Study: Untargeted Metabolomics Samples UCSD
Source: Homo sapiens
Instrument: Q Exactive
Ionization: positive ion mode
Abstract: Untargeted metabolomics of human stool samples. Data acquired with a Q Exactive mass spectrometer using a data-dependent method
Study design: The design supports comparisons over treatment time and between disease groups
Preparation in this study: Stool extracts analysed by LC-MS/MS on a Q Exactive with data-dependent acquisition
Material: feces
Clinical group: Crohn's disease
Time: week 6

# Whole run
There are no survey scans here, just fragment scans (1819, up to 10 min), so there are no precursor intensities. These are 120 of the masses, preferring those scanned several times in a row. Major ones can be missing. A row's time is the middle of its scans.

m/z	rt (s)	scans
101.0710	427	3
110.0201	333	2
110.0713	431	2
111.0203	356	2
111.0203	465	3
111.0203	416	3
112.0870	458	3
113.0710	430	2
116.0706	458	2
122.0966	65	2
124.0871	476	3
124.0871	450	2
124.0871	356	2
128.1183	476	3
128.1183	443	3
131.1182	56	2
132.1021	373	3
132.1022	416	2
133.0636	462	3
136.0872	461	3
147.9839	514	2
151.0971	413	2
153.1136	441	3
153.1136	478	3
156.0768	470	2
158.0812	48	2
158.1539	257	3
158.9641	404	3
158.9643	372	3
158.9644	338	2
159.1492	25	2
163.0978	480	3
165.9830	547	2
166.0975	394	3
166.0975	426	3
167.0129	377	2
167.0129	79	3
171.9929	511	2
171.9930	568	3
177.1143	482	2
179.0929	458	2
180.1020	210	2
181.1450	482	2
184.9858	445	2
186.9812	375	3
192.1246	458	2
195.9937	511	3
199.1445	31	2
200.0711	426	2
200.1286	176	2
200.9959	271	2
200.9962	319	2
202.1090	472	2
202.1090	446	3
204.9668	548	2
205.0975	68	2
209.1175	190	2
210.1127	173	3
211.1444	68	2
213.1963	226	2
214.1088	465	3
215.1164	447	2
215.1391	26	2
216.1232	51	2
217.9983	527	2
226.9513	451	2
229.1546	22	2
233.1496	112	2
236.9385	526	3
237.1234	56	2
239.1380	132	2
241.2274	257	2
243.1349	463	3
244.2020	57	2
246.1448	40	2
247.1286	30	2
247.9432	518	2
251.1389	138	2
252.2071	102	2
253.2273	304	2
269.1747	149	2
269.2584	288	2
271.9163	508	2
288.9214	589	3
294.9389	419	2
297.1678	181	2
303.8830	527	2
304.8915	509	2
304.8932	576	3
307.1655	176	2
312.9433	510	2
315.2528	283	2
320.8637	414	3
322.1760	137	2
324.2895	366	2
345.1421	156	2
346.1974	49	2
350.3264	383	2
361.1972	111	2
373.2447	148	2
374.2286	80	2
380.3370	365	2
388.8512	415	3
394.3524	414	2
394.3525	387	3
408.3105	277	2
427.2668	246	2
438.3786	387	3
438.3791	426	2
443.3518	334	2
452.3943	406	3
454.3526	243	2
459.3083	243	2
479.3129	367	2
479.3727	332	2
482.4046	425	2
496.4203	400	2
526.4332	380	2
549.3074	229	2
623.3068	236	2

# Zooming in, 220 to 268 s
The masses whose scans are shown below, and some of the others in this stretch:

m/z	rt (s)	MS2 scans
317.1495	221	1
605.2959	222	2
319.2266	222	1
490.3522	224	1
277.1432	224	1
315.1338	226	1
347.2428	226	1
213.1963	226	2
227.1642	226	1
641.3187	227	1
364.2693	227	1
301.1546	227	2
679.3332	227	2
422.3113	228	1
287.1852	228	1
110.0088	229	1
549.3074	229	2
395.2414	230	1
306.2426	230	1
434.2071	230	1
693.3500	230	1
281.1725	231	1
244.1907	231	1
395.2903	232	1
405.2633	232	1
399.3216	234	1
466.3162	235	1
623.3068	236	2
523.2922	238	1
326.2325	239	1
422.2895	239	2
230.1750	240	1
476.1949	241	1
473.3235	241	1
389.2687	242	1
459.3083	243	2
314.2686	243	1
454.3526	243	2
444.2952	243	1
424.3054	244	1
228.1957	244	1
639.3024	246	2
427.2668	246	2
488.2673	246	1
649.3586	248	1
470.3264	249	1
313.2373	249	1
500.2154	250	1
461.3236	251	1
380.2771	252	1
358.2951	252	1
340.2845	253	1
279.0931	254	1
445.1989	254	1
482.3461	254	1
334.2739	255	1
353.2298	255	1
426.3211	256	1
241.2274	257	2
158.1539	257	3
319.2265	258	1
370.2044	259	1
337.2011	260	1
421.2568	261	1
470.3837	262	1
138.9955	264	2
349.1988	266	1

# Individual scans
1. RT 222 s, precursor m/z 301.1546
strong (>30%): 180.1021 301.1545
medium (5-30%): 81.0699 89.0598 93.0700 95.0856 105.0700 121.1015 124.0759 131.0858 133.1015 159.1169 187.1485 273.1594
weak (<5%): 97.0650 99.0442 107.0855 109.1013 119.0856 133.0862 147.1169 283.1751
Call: C17H21N2O3+; most likely C17H20N2O3 as [M+H]+. No structure assigned. (p = 0.80).
Annotated peaks:
- 81.0699 C6H9+
- 93.0700 C7H9+
- 95.0856 C7H11+
- 99.0442 C5H7O2+
- 105.0700 C8H9+ loss of C9H12N2O3
- 107.0855 C8H11+ loss of C9H10N2O3
- 109.1013 C8H13+ loss of C9H8N2O3
- 119.0856 C9H11+ loss of C8H10N2O3
- 121.1015 C9H13+ loss of C8H8N2O3
- 124.0759 C7H10NO+ loss of C10H11NO2
- 131.0858 C10H11+ loss of C7H10N2O3
- 133.1015 C10H13+ loss of C7H8N2O3
- 159.1169 C12H15+ loss of C5H6N2O3
- 180.1021 C10H14NO2+ loss of C7H7NO
- 187.1485 C14H19+ loss of C3H2N2O3
- 273.1594 C16H21N2O2+ loss of CO
- 301.1545 precursor

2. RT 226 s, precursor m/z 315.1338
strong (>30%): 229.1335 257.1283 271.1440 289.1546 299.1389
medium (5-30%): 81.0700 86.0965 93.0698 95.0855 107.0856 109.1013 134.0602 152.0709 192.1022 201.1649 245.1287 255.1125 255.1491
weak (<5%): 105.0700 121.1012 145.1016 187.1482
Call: C17H19N2O4+; most likely C17H18N2O4 as [M+H]+. No structure assigned. A better scan would help confirm this. (p = 0.72).
Annotated peaks:
- 81.0700 C6H9+
- 86.0965 C5H12N+
- 93.0698 C7H9+
- 95.0855 C7H11+
- 105.0700 C8H9+
- 107.0856 C8H11+
- 109.1013 C8H13+
- 121.1012 C9H13+ loss of C8H6N2O4
- 134.0602 C8H8NO+ loss of C9H11NO3
- 145.1016 C11H13+ loss of C6H6N2O4
- 152.0709 C8H10NO2+ loss of C9H9NO2
- 187.1482 C14H19+ loss of C3N2O4
- 192.1022 C11H14NO2+ loss of C6H5NO2
- 229.1335 C14H17N2O+ loss of C3H2O3
- 245.1287 C14H17N2O2+ loss of C3H2O2
- 255.1125 C15H15N2O2+ loss of C2H4O2
- 257.1283 C15H17N2O2+ loss of C2H2O2
- 271.1440 C16H19N2O2+ loss of CO2

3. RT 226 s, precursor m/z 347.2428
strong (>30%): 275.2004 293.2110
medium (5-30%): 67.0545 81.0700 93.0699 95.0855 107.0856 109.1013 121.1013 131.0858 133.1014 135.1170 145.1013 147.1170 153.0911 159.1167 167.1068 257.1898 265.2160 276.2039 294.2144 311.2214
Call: C18H35O6+; most likely C18H34O6 as [M+H]+. No structure assigned. (p = 1.00). Likely class: Fatty Acyls.
Annotated peaks:
- 67.0545 C5H7+
- 81.0700 C6H9+
- 93.0699 C7H9+
- 95.0855 C7H11+
- 107.0856 C8H11+
- 109.1013 C8H13+
- 121.1013 C9H13+
- 131.0858 C10H11+
- 133.1014 C10H13+
- 135.1170 C10H15+
- 145.1013 C11H13+
- 147.1170 C11H15+
- 153.0911 C9H13O2+
- 159.1167 C12H15+
- 167.1068 C10H15O2+
- 257.1898 C18H25O+
- 265.2160 C17H29O2+
- 275.2004 C18H27O2+
- 293.2110 C18H29O3+ loss of 3 H2O
- 311.2214 C18H31O4+ loss of 2 H2O

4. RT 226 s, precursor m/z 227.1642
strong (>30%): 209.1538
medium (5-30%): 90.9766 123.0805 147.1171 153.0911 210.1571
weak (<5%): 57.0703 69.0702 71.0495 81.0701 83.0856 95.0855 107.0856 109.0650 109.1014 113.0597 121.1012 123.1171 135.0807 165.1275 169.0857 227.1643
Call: Composition C13H23O3+; not identified further. (p = 1.00).
Annotated peaks:
- 107.0856 C8H11+ loss of C5H12O3
- 121.1012 C9H13+ loss of C4H10O3
- 123.0805 C8H11O+ loss of C5H12O2
- 147.1171 C11H15+
- 153.0911 C9H13O2+ loss of C4H10O
- 169.0857 C9H13O3+ loss of C4H10
- 209.1538 C13H21O2+ loss of H2O
- 227.1643 precursor

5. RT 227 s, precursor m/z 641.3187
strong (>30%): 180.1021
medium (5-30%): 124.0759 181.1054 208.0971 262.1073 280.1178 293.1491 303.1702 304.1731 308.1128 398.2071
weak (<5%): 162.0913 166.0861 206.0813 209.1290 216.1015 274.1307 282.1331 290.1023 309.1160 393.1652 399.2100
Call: Tentative composition C33H45N4O9+. This ion alone may not settle the call. (p = 0.80).
Annotated peaks:
- 124.0759 C7H10NO+
- 166.0861 C9H12NO2+
- 180.1021 C10H14NO2+
- 208.0971 C11H14NO3+
- 262.1073 C14H16NO4+
- 280.1178 C14H18NO5+
- 293.1491 C15H21N2O4+
- 303.1702 C17H23N2O3+
- 308.1128 C15H18NO6+
- 398.2071 C22H28N3O4+

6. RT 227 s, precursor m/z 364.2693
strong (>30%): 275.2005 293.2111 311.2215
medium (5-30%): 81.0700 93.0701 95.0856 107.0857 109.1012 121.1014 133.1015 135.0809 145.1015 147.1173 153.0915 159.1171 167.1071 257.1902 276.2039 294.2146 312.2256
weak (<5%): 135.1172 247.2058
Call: Appears at about the same time as scan 3, and the two masses fit one molecule, C18H34O6, as [M+H]+ there and [M+NH4]+ here. So this ion is probably C18H38NO6+.
Annotated peaks:
- 81.0700 C6H9+
- 93.0701 C7H9+
- 95.0856 C7H11+
- 107.0857 C8H11+
- 109.1012 C8H13+
- 121.1014 C9H13+
- 133.1015 C10H13+
- 135.0809 C9H11O+
- 135.1172 C10H15+
- 145.1015 C11H13+
- 147.1173 C11H15+
- 153.0915 C9H13O2+
- 159.1171 C12H15+
- 167.1071 C10H15O2+
- 247.2058 C17H27O+
- 275.2005 C18H27O2+
- 293.2111 C18H29O3+
- 311.2215 C18H31O4+ loss of 2 H2O + NH3
Ranked candidates for C18H34O6 [M+NH4]+:
- Phloionic acid, O=C(O)CCCCCCCC(O)C(O)CCCCCCCC(=O)O 0.46
- not listed 0.54

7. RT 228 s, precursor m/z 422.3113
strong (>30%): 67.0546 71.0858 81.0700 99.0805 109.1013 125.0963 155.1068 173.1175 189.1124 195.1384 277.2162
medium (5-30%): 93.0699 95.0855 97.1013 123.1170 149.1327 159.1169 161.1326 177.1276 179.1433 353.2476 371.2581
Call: Likely the lipid MG 18:1;O3 (C21H40O7, [M+NH4]+). (p = 0.82).
Annotated peaks:
- 67.0546 C5H7+
- 71.0858 C5H11+
- 81.0700 C6H9+
- 93.0699 C7H9+
- 95.0855 C7H11+
- 97.1013 C7H13+
- 99.0805 C6H11O+
- 109.1013 C8H13+
- 123.1170 C9H15+
- 125.0963 C8H13O+
- 149.1327 C11H17+
- 155.1068 C9H15O2+
- 159.1169 C12H15+
- 161.1326 C12H17+
- 173.1175 C9H17O3+
- 177.1276 C12H17O+
- 179.1433 C12H19O+
- 189.1124 C9H17O4+
- 195.1384 C12H19O2+
- 277.2162 C18H29O2+

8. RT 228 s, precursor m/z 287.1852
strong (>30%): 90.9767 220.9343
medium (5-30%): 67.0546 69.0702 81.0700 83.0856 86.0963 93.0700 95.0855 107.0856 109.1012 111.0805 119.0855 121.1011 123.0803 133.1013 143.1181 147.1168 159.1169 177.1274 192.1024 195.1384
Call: Tentative composition C15H27O5+. (p = 0.60).
Annotated peaks:
- 67.0546 C5H7+
- 69.0702 C5H9+
- 81.0700 C6H9+
- 83.0856 C6H11+
- 93.0700 C7H9+ loss of C8H18O5
- 95.0855 C7H11+ loss of C8H16O5
- 107.0856 C8H11+ loss of C7H16O5
- 109.1012 C8H13+ loss of C7H14O5
- 111.0805 C7H11O+ loss of C8H16O4
- 119.0855 C9H11+
- 121.1011 C9H13+ loss of C6H14O5
- 123.0803 C8H11O+ loss of C7H16O4
- 133.1013 C10H13+
- 147.1168 C11H15+
- 159.1169 C12H15+
- 177.1274 C12H17O+
- 195.1384 C12H19O2+ loss of C3H8O3

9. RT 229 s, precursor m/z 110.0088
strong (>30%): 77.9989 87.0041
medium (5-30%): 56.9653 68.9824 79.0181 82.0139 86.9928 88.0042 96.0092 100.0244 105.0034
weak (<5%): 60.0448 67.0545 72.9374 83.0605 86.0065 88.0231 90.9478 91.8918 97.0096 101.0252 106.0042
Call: Probably not a sample metabolite as such: magnesium adduct ion, MgC3H4NO2+. (p = 0.94)

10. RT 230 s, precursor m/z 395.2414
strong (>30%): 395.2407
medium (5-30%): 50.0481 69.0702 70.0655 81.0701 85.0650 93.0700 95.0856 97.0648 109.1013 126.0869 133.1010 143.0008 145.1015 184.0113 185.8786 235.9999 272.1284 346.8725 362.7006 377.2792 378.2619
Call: Low-mass fragments fit 145.1015 C11H13+, 133.1010 C10H13+, 109.1013 C8H13+, 97.0648 C6H9O+, 95.0856 C7H11+, 93.0700 C7H9+, 85.0650 C5H9O+, 81.0701 C6H9+, 70.0655 C4H8N+, 69.0702 C5H9+. Possible markers: 70.0655 (proline immonium).

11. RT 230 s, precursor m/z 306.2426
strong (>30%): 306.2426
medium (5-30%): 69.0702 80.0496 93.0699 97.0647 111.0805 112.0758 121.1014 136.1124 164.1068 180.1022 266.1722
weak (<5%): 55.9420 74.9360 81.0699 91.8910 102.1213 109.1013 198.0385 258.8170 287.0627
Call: Composition C19H32NO2+; not identified further. (p = 0.92).
Annotated peaks:
- 69.0702 C5H9+
- 80.0496 C5H6N+
- 81.0699 C6H9+
- 93.0699 C7H9+
- 97.0647 C6H9O+
- 109.1013 C8H13+ loss of C11H19NO2
- 111.0805 C7H11O+ loss of C12H21NO
- 112.0758 C6H10NO+ loss of C13H22O
- 121.1014 C9H13+ loss of C10H19NO2
- 136.1124 C9H14N+ loss of C10H18O2
- 164.1068 C10H14NO+ loss of C9H18O
- 180.1022 C10H14NO2+ loss of C9H18
- 306.2426 precursor

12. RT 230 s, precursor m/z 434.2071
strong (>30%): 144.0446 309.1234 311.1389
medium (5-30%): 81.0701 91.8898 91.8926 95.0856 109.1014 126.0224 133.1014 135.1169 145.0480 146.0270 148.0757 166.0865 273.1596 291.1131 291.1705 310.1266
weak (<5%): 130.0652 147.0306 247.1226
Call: C25H28N3O4+; most likely C25H27N3O4 as [M+H]+. No structure assigned. (p = 0.76).
Annotated peaks:
- 81.0701 C6H9+
- 95.0856 C7H11+
- 109.1014 C8H13+
- 130.0652 C9H8N+
- 133.1014 C10H13+
- 135.1169 C10H15+
- 144.0446 C9H6NO+
- 148.0757 C9H10NO+
- 166.0865 C9H12NO2+
- 247.1226 C17H15N2+ loss of C8H13NO4
- 273.1596 C16H21N2O2+ loss of C9H7NO2
- 291.1131 C18H15N2O2+ loss of C7H13NO2
- 291.1705 C16H23N2O3+ loss of C9H5NO
- 309.1234 C18H17N2O3+ loss of C7H11NO
- 311.1389 C18H19N2O3+ loss of C7H9NO

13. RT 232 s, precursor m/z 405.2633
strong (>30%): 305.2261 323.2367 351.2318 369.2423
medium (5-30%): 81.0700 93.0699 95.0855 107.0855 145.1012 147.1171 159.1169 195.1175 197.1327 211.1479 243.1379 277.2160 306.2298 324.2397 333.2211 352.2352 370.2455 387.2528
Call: Level 3: C24H36O5 | [M+H]+ | 3a-7,12-diketo-cholanic-acid or isomer | CC(CCC(=O)O)C1CCC2C3C(=O)CC4CC(O)CCC4(C)C3CC(=O)C12C. (Lipids and lipid-like molecules / Steroids and steroid derivatives).
Annotated peaks:
- 93.0699 C7H9+
- 95.0855 C7H11+
- 107.0855 C8H11+
- 145.1012 C11H13+
- 147.1171 C11H15+
- 159.1169 C12H15+
- 195.1175 C15H15+
- 197.1327 C15H17+
- 211.1479 C16H19+ loss of C8H18O5
- 243.1379 C16H19O2+ loss of C8H18O3
- 305.2261 C23H29+
- 323.2367 C23H31O+
- 333.2211 C24H29O+
- 351.2318 C24H31O2+ loss of 3 H2O
- 369.2423 C24H33O3+ loss of 2 H2O
- 387.2528 C24H35O4+ loss of H2O

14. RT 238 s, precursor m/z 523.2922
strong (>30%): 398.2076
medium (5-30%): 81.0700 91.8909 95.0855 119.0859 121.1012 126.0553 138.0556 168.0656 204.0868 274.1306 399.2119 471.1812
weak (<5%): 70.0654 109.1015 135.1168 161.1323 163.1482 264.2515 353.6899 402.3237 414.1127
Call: Low-mass fragments fit 168.0656 C8H10NO3+, 138.0556 C7H8NO2+, 126.0553 C6H8NO2+, 121.1012 C9H13+, 119.0859 C9H11+, 95.0855 C7H11+, 81.0700 C6H9+.

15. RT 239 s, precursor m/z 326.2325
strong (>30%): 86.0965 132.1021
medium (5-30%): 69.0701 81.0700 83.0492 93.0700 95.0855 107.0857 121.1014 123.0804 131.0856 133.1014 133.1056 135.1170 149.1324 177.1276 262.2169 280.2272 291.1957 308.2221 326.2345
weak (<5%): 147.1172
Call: Level 3: related to the [M+H]+ ion of JA-L-Ile, CCC=CCC1C(=O)CCC1CC(=O)NC(C(=O)O)C(C)CC, with +H2 (+2.0157 Da). 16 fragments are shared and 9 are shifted. Formula C18H31NO4, [M+H]+. The formula is firmer than the structure.
Annotated peaks:
- 69.0701 C5H9+
- 81.0700 C6H9+
- 83.0492 C5H7O+
- 86.0965 C5H12N+
- 93.0700 C7H9+
- 95.0855 C7H11+
- 107.0857 C8H11+
- 121.1014 C9H13+
- 123.0804 C8H11O+
- 131.0856 C10H11+
- 132.1021 C6H14NO2+ loss of C12H18O2
- 133.1014 C10H13+ loss of C8H19NO4
- 135.1170 C10H15+ loss of C8H17NO4
- 147.1172 C11H15+ loss of C7H17NO4
- 149.1324 C11H17+ loss of C7H15NO4
- 177.1276 C12H17O+ loss of C6H15NO3
- 262.2169 C17H28NO+ loss of CH2O2 + H2O
- 280.2272 C17H30NO2+ loss of CH2O2
- 308.2221 C18H30NO3+ loss of H2O
- 326.2345 precursor

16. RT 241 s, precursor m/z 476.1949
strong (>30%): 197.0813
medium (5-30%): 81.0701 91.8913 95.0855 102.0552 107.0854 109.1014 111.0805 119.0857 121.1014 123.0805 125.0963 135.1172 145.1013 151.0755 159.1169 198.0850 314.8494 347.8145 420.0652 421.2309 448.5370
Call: Low-mass fragments fit 159.1169 C12H15+, 145.1013 C11H13+, 135.1172 C10H15+, 125.0963 C8H13O+, 123.0805 C8H11O+, 121.1014 C9H13+, 119.0857 C9H11+, 111.0805 C7H11O+, 109.1014 C8H13+, 107.0854 C8H11+, 102.0552 C4H8NO2+, 95.0855 C7H11+, 81.0701 C6H9+. Candidate ion formulas, none certain: C23H31N3O6P+ 0.23.

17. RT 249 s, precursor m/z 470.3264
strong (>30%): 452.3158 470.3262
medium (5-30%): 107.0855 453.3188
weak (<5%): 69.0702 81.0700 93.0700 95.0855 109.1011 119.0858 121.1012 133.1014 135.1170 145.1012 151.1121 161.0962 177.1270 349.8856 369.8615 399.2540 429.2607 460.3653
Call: Tentative composition C29H44NO4+. This ion alone may not settle the call. (p = 0.65).
Annotated peaks:
- 69.0702 C5H9+
- 81.0700 C6H9+
- 93.0700 C7H9+
- 95.0855 C7H11+
- 107.0855 C8H11+
- 109.1011 C8H13+
- 119.0858 C9H11+
- 121.1012 C9H13+
- 133.1014 C10H13+
- 135.1170 C10H15+
- 145.1012 C11H13+
- 151.1121 C10H15O+
- 161.0962 C11H13O+
- 177.1270 C12H17O+
- 399.2540 C25H35O4+ loss of C4H9N
- 452.3158 C29H42NO3+ loss of H2O
- 470.3262 precursor

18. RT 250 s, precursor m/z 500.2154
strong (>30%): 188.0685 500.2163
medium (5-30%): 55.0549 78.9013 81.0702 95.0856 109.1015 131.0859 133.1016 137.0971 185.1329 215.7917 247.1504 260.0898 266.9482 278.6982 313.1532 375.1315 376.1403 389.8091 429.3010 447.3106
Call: Low-mass fragments fit 133.1016 C10H13+, 131.0859 C10H11+, 109.1015 C8H13+, 95.0856 C7H11+, 81.0702 C6H9+, 55.0549 C4H7+.

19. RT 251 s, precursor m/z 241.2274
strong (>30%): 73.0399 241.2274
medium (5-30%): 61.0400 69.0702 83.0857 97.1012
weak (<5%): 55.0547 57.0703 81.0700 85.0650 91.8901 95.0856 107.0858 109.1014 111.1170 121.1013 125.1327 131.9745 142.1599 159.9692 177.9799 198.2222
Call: C14H29N2O+; most likely C14H28N2O as [M+H]+. No structure assigned. (p = 0.88).
Annotated peaks:
- 55.0547 C4H7+ loss of C10H22N2O
- 69.0702 C5H9+ loss of C9H20N2O
- 73.0399 C2H5N2O+ loss of C12H24
- 83.0857 C6H11+ loss of C8H18N2O
- 97.1012 C7H13+ loss of C7H16N2O
- 111.1170 C8H15+ loss of C6H14N2O
- 198.2222 C13H28N+ loss of HNCO
- 241.2274 precursor
Ranked candidates for C14H28N2O [M+H]+:
- 4-undecylimidazolidin-2-one, CCCCCCCCCCCC1CNC(=O)N1 0.08
- 5,5-dipentyl-1,3-diazinan-2-one, CCCCCC1(CCCCC)CNC(=O)NC1 0.07
- 4,5,6-tri(propan-2-yl)-1,3-diazepan-2-one, CC(C)C1CNC(=O)NC(C(C)C)C1C(C)C 0.04
- CCCCCC1(CCCCC)CCNC(=O)N1 (in silico) 0.03
- not listed 0.78

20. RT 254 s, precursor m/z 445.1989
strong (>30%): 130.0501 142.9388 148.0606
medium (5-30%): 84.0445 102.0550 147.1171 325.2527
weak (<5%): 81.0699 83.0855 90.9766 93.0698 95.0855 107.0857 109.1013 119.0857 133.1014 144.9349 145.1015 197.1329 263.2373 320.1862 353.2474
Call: Low-mass fragments fit 148.0606 C5H10NO4+, 147.1171 C11H15+, 130.0501 C5H8NO3+, 102.0550 C4H8NO2+, 84.0445 C4H6NO+. Possible markers: 84.0445 (glutamate or glutamine fragment).

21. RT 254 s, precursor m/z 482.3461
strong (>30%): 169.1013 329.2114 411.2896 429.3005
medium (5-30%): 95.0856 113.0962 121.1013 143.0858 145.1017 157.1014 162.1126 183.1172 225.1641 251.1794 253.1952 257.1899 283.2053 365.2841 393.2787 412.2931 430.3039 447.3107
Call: C27H48NO6+; most likely C27H44O6 as [M+NH4]+. No structure assigned. (p = 0.94). Likely class: Steroids and steroid derivatives.
Annotated peaks:
- 95.0856 C7H11+
- 113.0962 C7H13O+
- 121.1013 C9H13+
- 143.0858 C11H11+
- 145.1017 C11H13+
- 157.1014 C12H13+
- 162.1126 C7H16NO3+
- 169.1013 C13H13+
- 183.1172 C14H15+
- 225.1641 C17H21+
- 251.1794 C19H23+
- 253.1952 C19H25+
- 257.1899 C18H25O+
- 365.2841 C26H37O+
- 393.2787 C27H37O2+
- 411.2896 C27H39O3+
- 429.3005 C27H41O4+ loss of 2 H2O + NH3
- 447.3107 C27H43O5+ loss of H2O + NH3
Ranked candidates for C27H44O6 [M+NH4]+:
- Ecdysone, CC(C(O)CCC(C)(C)O)C1CCC2(O)C3=CC(=O)C4CC(O)C(O)CC4(C)C3CCC12C 0.15
- Ponasterone A, CC(C)CCC(O)C(C)(O)C1CCC2(O)C3=CC(=O)C4CC(O)C(O)CC4(C)C3CCC12C 0.08
- CC(=CCCC(C)C1CCC2C3C(O)CC4CC(O)CC(O)C4(C)C3CC(O)C12C)C(=O)O 0.03
- not listed 0.74

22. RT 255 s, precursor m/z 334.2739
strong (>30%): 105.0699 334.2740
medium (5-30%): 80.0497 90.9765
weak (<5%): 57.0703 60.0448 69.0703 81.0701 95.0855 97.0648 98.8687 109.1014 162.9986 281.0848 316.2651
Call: Tentative composition C21H36NO2+. (p = 0.87).
Annotated peaks:
- 57.0703 C4H9+
- 60.0448 C2H6NO+
- 69.0703 C5H9+
- 80.0497 C5H6N+
- 81.0701 C6H9+
- 95.0855 C7H11+
- 97.0648 C6H9O+
- 105.0699 C8H9+
- 109.1014 C8H13+
- 316.2651 C21H34NO+ loss of H2O
- 334.2740 precursor
Ranked candidates for C21H36NO2 [M]+:
- 16-pyridin-1-ium-1-ylhexadecanoic acid, O=C(O)CCCCCCCCCCCCCCC[n+]1ccccc1 0.26
- not listed 0.74

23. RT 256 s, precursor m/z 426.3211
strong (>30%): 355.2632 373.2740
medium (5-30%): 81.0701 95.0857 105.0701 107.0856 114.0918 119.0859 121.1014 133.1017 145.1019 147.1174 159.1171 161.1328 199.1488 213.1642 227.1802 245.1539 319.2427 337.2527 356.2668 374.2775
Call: Composition C24H44NO5+; not identified further. (p = 1.00). Likely class: Steroids and steroid derivatives.
Annotated peaks:
- 81.0701 C6H9+
- 95.0857 C7H11+
- 105.0701 C8H9+
- 107.0856 C8H11+
- 119.0859 C9H11+
- 121.1014 C9H13+
- 133.1017 C10H13+
- 145.1019 C11H13+
- 147.1174 C11H15+
- 159.1171 C12H15+
- 161.1328 C12H17+
- 199.1488 C15H19+
- 213.1642 C16H21+
- 227.1802 C17H23+
- 337.2527 C24H33O+
- 355.2632 C24H35O2+
- 373.2740 C24H37O3+ loss of 2 H2O + NH3

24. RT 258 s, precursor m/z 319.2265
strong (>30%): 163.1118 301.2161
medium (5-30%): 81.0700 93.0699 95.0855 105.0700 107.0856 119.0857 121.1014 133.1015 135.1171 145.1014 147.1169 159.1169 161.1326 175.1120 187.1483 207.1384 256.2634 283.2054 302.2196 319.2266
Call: Composition C20H31O3+; not identified further. (p = 1.00).
Annotated peaks:
- 81.0700 C6H9+
- 93.0699 C7H9+
- 95.0855 C7H11+
- 105.0700 C8H9+
- 107.0856 C8H11+
- 119.0857 C9H11+
- 121.1014 C9H13+ loss of C11H18O3
- 133.1015 C10H13+ loss of C10H18O3
- 135.1171 C10H15+ loss of C10H16O3
- 145.1014 C11H13+ loss of C9H18O3
- 147.1169 C11H15+ loss of C9H16O3
- 159.1169 C12H15+ loss of C8H16O3
- 161.1326 C12H17+ loss of C8H14O3
- 163.1118 C11H15O+ loss of C9H16O2
- 175.1120 C12H15O+ loss of C8H16O2
- 187.1483 C14H19+ loss of C6H12O3
- 207.1384 C13H19O2+ loss of C7H12O
- 283.2054 C20H27O+ loss of 2 H2O
- 301.2161 C20H29O2+ loss of H2O
- 319.2266 precursor

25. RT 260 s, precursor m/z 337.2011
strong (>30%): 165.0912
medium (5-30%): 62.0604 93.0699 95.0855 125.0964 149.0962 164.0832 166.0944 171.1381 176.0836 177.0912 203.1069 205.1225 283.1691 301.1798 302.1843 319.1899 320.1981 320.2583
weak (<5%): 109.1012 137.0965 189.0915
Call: Composition C19H29O5+; not identified further. (p = 0.99).
Annotated peaks:
- 93.0699 C7H9+
- 95.0855 C7H11+
- 109.1012 C8H13+
- 125.0964 C8H13O+
- 137.0965 C9H13O+
- 149.0962 C10H13O+ loss of C9H16O4
- 164.0832 C10H12O2+•
- 165.0912 C10H13O2+ loss of C9H16O3
- 171.1381 C10H19O2+ loss of C9H10O3
- 177.0912 C11H13O2+ loss of C8H16O3
- 189.0915 C12H13O2+ loss of C7H16O3
- 203.1069 C13H15O2+ loss of C6H14O3
- 205.1225 C13H17O2+ loss of C6H12O3
- 283.1691 C19H23O2+ loss of 3 H2O
- 301.1798 C19H25O3+ loss of 2 H2O
- 319.1899 C19H27O4+ loss of H2O
- 320.1981 C19H28O4+•

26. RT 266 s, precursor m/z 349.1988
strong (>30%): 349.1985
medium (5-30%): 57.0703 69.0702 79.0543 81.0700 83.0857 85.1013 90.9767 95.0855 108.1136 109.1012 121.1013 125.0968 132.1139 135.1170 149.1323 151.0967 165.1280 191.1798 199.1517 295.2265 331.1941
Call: C18H30NaO5+; most likely C18H30O5 as [M+Na]+. No structure assigned. A better scan would help confirm this. (p = 0.87).
Annotated peaks:
- 57.0703 C4H9+
- 69.0702 C5H9+
- 79.0543 C6H7+
- 81.0700 C6H9+
- 83.0857 C6H11+
- 85.1013 C6H13+
- 95.0855 C7H11+
- 109.1012 C8H13+
- 121.1013 C9H13+
- 125.0968 C8H13O+
- 135.1170 C10H15+
- 149.1323 C11H17+
- 151.0967 C6H15O4+ loss of C12H15NaO
- 165.1280 C11H17O+ loss of C7H13NaO4
- 191.1798 C14H23+ loss of C4H7NaO5
- 349.1985 precursor

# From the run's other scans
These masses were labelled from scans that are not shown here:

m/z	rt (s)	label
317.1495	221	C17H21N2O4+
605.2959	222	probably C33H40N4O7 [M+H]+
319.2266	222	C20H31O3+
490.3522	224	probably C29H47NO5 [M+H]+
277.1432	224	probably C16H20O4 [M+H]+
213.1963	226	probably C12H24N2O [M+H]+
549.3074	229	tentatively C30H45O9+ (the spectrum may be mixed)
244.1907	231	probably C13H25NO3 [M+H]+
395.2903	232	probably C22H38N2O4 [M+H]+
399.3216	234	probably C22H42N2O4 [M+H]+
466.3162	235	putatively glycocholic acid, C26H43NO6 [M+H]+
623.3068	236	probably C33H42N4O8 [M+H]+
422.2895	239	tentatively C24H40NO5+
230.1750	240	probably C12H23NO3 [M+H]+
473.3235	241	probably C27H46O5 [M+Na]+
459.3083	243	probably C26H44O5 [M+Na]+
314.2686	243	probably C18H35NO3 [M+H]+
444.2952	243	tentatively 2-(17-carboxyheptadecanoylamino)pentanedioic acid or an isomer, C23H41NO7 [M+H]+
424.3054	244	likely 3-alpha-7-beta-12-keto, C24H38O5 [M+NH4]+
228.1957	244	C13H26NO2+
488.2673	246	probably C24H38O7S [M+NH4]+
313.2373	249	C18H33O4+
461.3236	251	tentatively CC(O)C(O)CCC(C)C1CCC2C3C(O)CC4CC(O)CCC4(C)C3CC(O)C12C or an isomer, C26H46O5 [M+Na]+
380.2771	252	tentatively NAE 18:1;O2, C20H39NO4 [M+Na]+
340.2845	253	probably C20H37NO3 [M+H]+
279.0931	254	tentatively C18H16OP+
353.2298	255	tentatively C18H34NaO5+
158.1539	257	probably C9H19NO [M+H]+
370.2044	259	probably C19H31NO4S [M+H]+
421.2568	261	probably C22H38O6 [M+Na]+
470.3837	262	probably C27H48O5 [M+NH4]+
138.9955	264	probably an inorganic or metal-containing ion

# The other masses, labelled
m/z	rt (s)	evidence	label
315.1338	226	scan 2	probably C17H18N2O4 [M+H]+
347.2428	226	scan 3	probably C18H34O6 [M+H]+
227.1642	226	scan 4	C13H23O3+
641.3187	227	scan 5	tentatively C33H45N4O9+
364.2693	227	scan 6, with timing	probably [M+NH4]+ of the molecule that gives 347.2428 (C18H34O6)
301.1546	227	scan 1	probably C17H20N2O3 [M+H]+
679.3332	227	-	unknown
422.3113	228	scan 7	likely MG 18:1;O3, C21H40O7 [M+NH4]+
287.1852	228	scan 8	tentatively C15H27O5+
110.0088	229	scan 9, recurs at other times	probably a magnesium adduct ion (perhaps background, or a peak's tail)
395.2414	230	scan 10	unknown
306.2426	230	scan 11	C19H32NO2+
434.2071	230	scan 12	probably C25H27N3O4 [M+H]+
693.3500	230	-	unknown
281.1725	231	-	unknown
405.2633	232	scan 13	tentatively 3a-7,12-diketo-cholanic-acid or an isomer, C24H36O5 [M+H]+
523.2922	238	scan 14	unknown
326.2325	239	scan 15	probably C18H31NO4 [M+H]+
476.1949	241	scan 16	unknown
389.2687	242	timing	probably [M+H-H2O]+ of the molecule that gives 424.3054 (likely 3-alpha-7-beta-12-keto)
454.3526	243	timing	probably [M+NH4]+ of the molecule that gives 459.3083 (C26H44O5)
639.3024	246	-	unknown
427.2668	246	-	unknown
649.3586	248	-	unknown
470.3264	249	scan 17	tentatively C29H44NO4+
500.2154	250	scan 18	unknown
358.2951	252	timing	probably [M+H]+ of the molecule that gives 380.2771 (tentatively NAE 18:1;O2)
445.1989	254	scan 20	unknown
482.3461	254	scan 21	probably C27H44O6 [M+NH4]+
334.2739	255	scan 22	tentatively C21H36NO2+
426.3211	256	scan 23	C24H44NO5+
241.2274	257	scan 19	probably C14H28N2O [M+H]+
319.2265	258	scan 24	C20H31O3+
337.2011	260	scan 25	C19H29O5+
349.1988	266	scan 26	probably C18H30O5 [M+Na]+

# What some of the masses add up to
- At 226 s, 2 masses probably come from one molecule, C18H34O6: 347.2428 [M+H]+ and 364.2693 [M+NH4]+.
- At 243 s, 2 masses probably come from one molecule, C26H44O5: 459.3083 [M+Na]+ and 454.3526 [M+NH4]+.
- At 244 s, 2 masses probably come from one molecule, likely 3-alpha-7-beta-12-keto (C24H38O5): 424.3054 [M+NH4]+ and 389.2687 [M+H-H2O]+.
- At 252 s, 2 masses probably come from one molecule, tentatively NAE 18:1;O2 (C20H39NO4): 380.2771 [M+Na]+ and 358.2951 [M+H]+.